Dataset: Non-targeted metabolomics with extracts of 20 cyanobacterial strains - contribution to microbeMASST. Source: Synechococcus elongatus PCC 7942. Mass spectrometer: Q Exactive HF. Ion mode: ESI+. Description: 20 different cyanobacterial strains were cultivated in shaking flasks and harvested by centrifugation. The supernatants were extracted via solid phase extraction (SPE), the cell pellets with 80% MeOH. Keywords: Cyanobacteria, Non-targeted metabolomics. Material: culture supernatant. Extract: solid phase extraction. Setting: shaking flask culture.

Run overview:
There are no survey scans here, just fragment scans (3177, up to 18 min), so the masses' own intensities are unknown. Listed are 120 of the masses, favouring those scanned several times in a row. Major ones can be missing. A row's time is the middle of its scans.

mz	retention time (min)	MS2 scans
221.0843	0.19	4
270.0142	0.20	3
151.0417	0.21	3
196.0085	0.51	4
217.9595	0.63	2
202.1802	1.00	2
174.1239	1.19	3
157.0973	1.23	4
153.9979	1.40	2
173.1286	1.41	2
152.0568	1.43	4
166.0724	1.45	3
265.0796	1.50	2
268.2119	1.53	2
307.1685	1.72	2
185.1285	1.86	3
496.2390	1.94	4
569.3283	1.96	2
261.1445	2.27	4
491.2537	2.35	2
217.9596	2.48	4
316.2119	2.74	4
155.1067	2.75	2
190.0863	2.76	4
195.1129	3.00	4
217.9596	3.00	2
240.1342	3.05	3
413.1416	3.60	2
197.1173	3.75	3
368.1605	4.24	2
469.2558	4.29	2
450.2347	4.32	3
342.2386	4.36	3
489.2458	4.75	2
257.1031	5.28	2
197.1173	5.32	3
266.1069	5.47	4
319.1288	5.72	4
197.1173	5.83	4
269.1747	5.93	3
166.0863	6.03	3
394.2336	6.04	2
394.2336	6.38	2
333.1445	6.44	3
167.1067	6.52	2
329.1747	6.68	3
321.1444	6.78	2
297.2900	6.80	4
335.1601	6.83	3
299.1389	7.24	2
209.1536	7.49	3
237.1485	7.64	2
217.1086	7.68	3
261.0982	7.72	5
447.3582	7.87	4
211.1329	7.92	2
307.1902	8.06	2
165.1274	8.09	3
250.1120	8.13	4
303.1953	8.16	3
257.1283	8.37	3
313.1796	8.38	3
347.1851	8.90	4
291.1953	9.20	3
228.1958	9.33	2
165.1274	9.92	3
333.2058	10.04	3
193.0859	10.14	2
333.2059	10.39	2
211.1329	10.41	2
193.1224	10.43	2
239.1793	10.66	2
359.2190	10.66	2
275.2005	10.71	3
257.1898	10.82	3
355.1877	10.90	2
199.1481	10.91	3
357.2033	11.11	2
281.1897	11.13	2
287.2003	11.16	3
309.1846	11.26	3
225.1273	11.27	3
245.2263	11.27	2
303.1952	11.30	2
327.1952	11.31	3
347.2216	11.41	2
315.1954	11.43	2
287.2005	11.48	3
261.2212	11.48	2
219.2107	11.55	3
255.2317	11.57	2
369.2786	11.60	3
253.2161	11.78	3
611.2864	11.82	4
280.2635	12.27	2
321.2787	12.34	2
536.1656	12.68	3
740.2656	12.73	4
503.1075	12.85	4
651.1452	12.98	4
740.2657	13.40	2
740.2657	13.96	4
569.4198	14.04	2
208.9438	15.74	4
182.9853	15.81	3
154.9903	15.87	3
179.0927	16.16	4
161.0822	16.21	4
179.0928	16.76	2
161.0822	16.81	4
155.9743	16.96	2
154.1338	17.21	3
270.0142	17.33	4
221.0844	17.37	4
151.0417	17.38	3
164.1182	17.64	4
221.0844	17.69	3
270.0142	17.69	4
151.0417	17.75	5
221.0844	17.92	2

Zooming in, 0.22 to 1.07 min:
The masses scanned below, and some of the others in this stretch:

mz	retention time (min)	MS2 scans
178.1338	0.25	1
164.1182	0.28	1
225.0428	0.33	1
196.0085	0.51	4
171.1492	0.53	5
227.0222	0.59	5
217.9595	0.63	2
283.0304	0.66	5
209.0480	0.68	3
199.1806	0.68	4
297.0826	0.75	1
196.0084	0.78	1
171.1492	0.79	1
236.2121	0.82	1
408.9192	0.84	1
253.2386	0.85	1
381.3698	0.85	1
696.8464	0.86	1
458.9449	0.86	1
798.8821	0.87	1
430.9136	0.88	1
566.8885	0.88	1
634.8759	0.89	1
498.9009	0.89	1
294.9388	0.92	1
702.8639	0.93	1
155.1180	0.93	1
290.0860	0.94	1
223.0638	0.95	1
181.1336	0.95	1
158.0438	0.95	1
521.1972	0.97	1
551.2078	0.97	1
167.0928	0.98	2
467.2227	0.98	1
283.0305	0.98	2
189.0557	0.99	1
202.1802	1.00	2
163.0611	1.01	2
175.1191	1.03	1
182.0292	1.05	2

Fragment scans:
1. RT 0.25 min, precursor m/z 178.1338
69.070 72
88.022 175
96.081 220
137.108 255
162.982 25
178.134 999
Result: Ion formula C10H16N3+; adduct and structure open. (p = 0.99).
Fragment ions: 69.070 = C5H9+; 96.081 = C6H10N+ (loss of C4H6N2); 137.108 = C8H13N2+ (loss of C2H3N); 178.134 = C10H16N3+ precursor

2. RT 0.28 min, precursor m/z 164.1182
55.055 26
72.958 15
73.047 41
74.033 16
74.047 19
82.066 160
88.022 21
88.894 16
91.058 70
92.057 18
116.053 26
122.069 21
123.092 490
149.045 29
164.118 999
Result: Ion formula C9H14N3+; adduct and structure open. (p = 1.00).
Fragment ions: 55.055 = C4H7+; 82.066 = C5H8N+ (loss of C4H6N2); 123.092 = C7H11N2+ (loss of C2H3N); 164.118 = C9H14N3+ precursor

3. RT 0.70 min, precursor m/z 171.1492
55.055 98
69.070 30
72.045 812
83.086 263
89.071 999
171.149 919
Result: Likely formula C9H18N2O ([M+H]+, ion C9H19N2O+). (p = 0.90).
Fragment ions: 55.055 = C4H7+; 72.045 = C3H6NO+ (loss of C6H13N); 83.086 = C6H11+ (loss of C3H8N2O); 89.071 = C3H9N2O+ (loss of C6H10); 171.149 = C9H19N2O+ precursor
Structure candidates for C9H18N2O [M+H]+, most likely first: 3-Cyclohexyl-1,1-dimethylurea, CN(C)C(=O)NC1CCCCC1 (28%); not listed (72%)

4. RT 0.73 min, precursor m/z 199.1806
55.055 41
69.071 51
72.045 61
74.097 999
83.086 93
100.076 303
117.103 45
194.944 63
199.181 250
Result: Likely formula C11H22N2O ([M+H]+, ion C11H23N2O+). (p = 0.96). Class: Organic carbonic acids and derivatives.
Fragment ions: 55.055 = C4H7+; 69.071 = C5H9+; 72.045 = C3H6NO+; 74.097 = C4H12N+; 83.086 = C6H11+; 100.076 = C5H10NO+ (loss of C6H13N); 117.103 = C5H13N2O+ (loss of C6H10); 199.181 = C11H23N2O+ precursor
Structure candidates for C11H22N2O [M+H]+, most likely first: 3-cyclohexyl-1,1-diethylurea, CCN(CC)C(=O)NC1CCCCC1 (20%); not listed (80%)

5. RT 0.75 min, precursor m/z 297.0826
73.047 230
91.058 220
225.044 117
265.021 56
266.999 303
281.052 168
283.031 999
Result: Probably not a sample metabolite as such: iron adduct ion, FeC10H25O4S+. (p = 0.68)

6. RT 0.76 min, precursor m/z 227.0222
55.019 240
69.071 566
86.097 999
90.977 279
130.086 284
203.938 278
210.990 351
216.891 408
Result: Reads as inorganic or metal-containing ion. This scan alone may not settle the call. (p = 0.78)

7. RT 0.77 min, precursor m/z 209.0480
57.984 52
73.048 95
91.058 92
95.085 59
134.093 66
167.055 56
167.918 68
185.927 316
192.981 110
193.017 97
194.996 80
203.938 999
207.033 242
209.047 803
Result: Reads as inorganic or metal-containing ion. This scan alone may not settle the call. (p = 0.78)

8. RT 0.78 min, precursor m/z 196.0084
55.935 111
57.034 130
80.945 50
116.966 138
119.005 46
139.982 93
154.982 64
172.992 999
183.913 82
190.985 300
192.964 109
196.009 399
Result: Reads as inorganic or metal-containing ion. (p = 0.80)

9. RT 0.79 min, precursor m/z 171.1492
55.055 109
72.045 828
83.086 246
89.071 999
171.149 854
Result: Likely formula C9H18N2O ([M+H]+, ion C9H19N2O+). (p = 0.90).
Fragment ions: 55.055 = C4H7+; 72.045 = C3H6NO+ (loss of C6H13N); 83.086 = C6H11+ (loss of C3H8N2O); 89.071 = C3H9N2O+ (loss of C6H10); 171.149 = C9H19N2O+ precursor
Structure candidates for C9H18N2O [M+H]+, most likely first: 3-Cyclohexyl-1,1-dimethylurea, CN(C)C(=O)NC1CCCCC1 (28%); not listed (72%)

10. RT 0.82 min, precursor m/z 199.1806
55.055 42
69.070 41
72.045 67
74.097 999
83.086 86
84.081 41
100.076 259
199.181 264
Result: Likely formula C11H22N2O ([M+H]+, ion C11H23N2O+). (p = 0.96). Class: Organic carbonic acids and derivatives.
Fragment ions: 55.055 = C4H7+; 69.070 = C5H9+; 72.045 = C3H6NO+; 74.097 = C4H12N+; 83.086 = C6H11+; 84.081 = C5H10N+; 100.076 = C5H10NO+ (loss of C6H13N); 199.181 = C11H23N2O+ precursor
Structure candidates for C11H22N2O [M+H]+, most likely first: 3-cyclohexyl-1,1-diethylurea, CCN(CC)C(=O)NC1CCCCC1 (20%); not listed (80%)

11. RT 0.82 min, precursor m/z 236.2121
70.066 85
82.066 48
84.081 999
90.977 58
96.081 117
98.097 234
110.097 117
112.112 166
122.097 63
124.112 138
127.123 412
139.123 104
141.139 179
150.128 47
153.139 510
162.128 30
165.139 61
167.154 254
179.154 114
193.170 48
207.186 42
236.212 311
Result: Ion formula C14H26N3+; adduct and structure open. (p = 1.00).
Fragment ions: 70.066 = C4H8N+; 82.066 = C5H8N+; 84.081 = C5H10N+; 96.081 = C6H10N+; 98.097 = C6H12N+; 110.097 = C7H12N+; 112.112 = C7H14N+; 122.097 = C8H12N+; 124.112 = C8H14N+; 127.123 = C7H15N2+; 139.123 = C8H15N2+ (loss of C6H11N); 141.139 = C8H17N2+ (loss of C6H9N); 150.128 = C10H16N+ (loss of C4H10N2); 153.139 = C9H17N2+ (loss of C5H9N); 165.139 = C10H17N2+ (loss of C4H9N); 167.154 = C10H19N2+ (loss of C4H7N); 179.154 = C11H19N2+ (loss of C3H7N); 193.170 = C12H21N2+ (loss of C2H5N); 207.186 = C13H23N2+ (loss of CH3N); 236.212 = C14H26N3+ precursor

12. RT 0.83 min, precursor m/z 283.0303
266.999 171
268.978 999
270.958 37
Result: Reads as inorganic or metal-containing ion. (p = 0.80)

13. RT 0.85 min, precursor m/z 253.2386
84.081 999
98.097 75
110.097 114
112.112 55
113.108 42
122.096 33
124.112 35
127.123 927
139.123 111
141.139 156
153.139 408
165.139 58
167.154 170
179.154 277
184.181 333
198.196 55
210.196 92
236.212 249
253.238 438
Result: Ion formula C14H29N4+; adduct and structure open. (p = 1.00).
Fragment ions: 84.081 = C5H10N+; 98.097 = C6H12N+; 110.097 = C7H12N+; 112.112 = C7H14N+; 113.108 = C6H13N2+; 127.123 = C7H15N2+; 139.123 = C8H15N2+; 141.139 = C8H17N2+; 153.139 = C9H17N2+; 165.139 = C10H17N2+ (loss of C4H12N2); 167.154 = C10H19N2+ (loss of C4H10N2); 179.154 = C11H19N2+ (loss of C3H10N2); 184.181 = C10H22N3+ (loss of C4H7N); 198.196 = C11H24N3+ (loss of C3H5N); 210.196 = C12H24N3+ (loss of C2H5N); 236.212 = C14H26N3+ (loss of NH3); 253.238 = C14H29N4+ precursor

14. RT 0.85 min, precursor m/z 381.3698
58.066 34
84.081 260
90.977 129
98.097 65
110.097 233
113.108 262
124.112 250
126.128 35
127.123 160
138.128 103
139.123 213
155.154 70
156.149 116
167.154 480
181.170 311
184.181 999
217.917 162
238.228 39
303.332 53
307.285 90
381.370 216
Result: Tentatively NCCCC1CNC2CCCCC2NCCNC2CCCCC2NCCN1 (C21H44N6, [M+H]+). (p = 0.63).
Fragment ions: 84.081 = C5H10N+; 98.097 = C6H12N+; 110.097 = C7H12N+; 113.108 = C6H13N2+; 124.112 = C8H14N+; 127.123 = C7H15N2+; 138.128 = C9H16N+; 139.123 = C8H15N2+; 155.154 = C9H19N2+; 156.149 = C8H18N3+; 167.154 = C10H19N2+; 181.170 = C11H21N2+; 184.181 = C10H22N3+; 307.285 = C18H35N4+ (loss of C3H10N2); 381.370 = C21H45N6+ precursor
Structure candidates for C21H44N6 [M+H]+, most likely first: NCCCC1CNC2CCCCC2NCCNC2CCCCC2NCCN1 (63%); not listed (37%)

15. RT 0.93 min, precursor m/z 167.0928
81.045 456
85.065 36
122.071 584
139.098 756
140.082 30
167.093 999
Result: Ion formula C7H11N4O+; adduct and structure open. (p = 1.00).
Fragment ions: 81.045 = C4H5N2+ (loss of C3H6N2O); 85.065 = C5H9O+ (loss of C2H2N4); 122.071 = C6H8N3+ (loss of CH3NO); 139.098 = C6H11N4+ (loss of CO); 140.082 = C6H10N3O+ (loss of HCN); 167.093 = C7H11N4O+ precursor

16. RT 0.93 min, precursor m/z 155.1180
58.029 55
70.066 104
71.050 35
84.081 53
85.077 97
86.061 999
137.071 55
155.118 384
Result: Ion formula C8H15N2O+; adduct and structure open. (p = 1.00).
Fragment ions: 58.029 = C2H4NO+ (loss of C6H11N); 70.066 = C4H8N+ (loss of C4H7NO); 84.081 = C5H10N+ (loss of C3H5NO); 85.077 = C4H9N2+ (loss of C4H6O); 86.061 = C4H8NO+ (loss of C4H7N); 155.118 = C8H15N2O+ precursor

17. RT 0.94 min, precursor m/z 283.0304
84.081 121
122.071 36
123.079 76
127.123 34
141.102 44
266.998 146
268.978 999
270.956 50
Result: Reads as inorganic or metal-containing ion. (p = 0.80)

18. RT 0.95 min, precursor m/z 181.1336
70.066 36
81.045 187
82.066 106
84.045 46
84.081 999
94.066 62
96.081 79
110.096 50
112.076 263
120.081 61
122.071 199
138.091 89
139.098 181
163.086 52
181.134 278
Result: Likely formula C10H16N2O ([M+H]+, ion C10H17N2O+). (p = 0.82).
Fragment ions: 81.045 = C4H5N2+; 82.066 = C5H8N+ (loss of C5H9NO); 84.045 = C4H6NO+ (loss of C6H11N); 84.081 = C5H10N+ (loss of C5H7NO); 94.066 = C6H8N+ (loss of C4H9NO); 96.081 = C6H10N+ (loss of C4H7NO); 110.096 = C7H12N+ (loss of C3H5NO); 112.076 = C6H10NO+ (loss of C4H7N); 120.081 = C8H10N+ (loss of C2H7NO); 138.091 = C8H12NO+ (loss of C2H5N); 181.134 = C10H17N2O+ precursor

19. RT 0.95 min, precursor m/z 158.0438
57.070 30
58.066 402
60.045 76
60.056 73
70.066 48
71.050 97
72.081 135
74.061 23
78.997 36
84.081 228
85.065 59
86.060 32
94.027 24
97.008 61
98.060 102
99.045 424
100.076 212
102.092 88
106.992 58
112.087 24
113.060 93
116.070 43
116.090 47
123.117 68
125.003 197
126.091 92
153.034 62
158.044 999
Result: Best ion formula, uncertain: C5H5N5Na+. May be an in-source fragment.

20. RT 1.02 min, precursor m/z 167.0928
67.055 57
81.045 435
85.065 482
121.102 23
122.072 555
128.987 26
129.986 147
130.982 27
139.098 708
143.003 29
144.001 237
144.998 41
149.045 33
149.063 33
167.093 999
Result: Likely formula C7H10N4O ([M+H]+, ion C7H11N4O+). (p = 0.96).
Fragment ions: 67.055 = C5H7+; 81.045 = C4H5N2+ (loss of C3H6N2O); 85.065 = C5H9O+ (loss of C2H2N4); 122.072 = C6H8N3+ (loss of CH3NO); 139.098 = C6H11N4+ (loss of CO); 167.093 = C7H11N4O+ precursor
Structure candidates for C7H10N4O [M+H]+, most likely first: 4-amino-5-formamidomethyl-2-methylpyrimidine, Cc1ncc(CNC=O)c(N)n1 (46%); not listed (54%)

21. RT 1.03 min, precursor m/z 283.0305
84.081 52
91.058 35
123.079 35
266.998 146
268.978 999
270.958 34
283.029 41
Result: Reads as inorganic or metal-containing ion. (p = 0.80)

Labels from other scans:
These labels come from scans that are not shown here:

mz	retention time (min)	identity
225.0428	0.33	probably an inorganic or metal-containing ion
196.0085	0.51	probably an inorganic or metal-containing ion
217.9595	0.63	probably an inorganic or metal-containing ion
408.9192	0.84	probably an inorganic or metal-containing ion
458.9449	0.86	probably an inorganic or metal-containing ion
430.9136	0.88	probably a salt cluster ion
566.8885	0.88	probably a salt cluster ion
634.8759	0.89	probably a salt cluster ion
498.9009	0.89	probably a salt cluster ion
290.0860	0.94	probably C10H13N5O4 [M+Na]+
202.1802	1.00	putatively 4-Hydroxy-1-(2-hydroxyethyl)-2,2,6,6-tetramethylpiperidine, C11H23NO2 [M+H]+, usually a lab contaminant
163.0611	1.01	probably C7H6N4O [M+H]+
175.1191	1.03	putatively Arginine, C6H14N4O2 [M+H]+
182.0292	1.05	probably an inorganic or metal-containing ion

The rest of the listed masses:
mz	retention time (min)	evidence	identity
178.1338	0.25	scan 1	C10H16N3+
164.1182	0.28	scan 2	C9H14N3+
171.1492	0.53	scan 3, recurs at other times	probably C9H18N2O [M+H]+ (perhaps background, or a peak's tail)
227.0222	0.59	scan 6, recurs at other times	probably an inorganic or metal-containing ion (perhaps background, or a peak's tail)
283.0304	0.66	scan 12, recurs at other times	probably an inorganic or metal-containing ion (perhaps background, or a peak's tail)
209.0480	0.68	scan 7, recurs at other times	probably an inorganic or metal-containing ion (perhaps background, or a peak's tail)
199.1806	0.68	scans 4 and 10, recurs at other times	probably C11H22N2O [M+H]+ (perhaps background, or a peak's tail)
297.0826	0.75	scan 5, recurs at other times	probably an iron adduct ion (perhaps background, or a peak's tail)
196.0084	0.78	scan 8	probably an inorganic or metal-containing ion
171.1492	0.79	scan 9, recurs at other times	probably C9H18N2O [M+H]+ (perhaps background, or a peak's tail)
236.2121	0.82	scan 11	C14H26N3+
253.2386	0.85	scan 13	C14H29N4+
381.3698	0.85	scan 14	tentatively NCCCC1CNC2CCCCC2NCCNC2CCCCC2NCCN1, C21H44N6 [M+H]+
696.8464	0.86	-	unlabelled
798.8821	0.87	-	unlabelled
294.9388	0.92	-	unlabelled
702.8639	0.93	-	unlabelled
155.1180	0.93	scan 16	C8H15N2O+
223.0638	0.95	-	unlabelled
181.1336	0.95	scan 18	probably C10H16N2O [M+H]+
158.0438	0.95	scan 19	tentatively C5H5N5Na+
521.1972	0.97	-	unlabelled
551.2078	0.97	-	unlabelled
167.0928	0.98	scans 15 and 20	probably C7H10N4O [M+H]+
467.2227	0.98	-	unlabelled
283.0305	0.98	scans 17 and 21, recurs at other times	probably an inorganic or metal-containing ion (perhaps background, or a peak's tail)
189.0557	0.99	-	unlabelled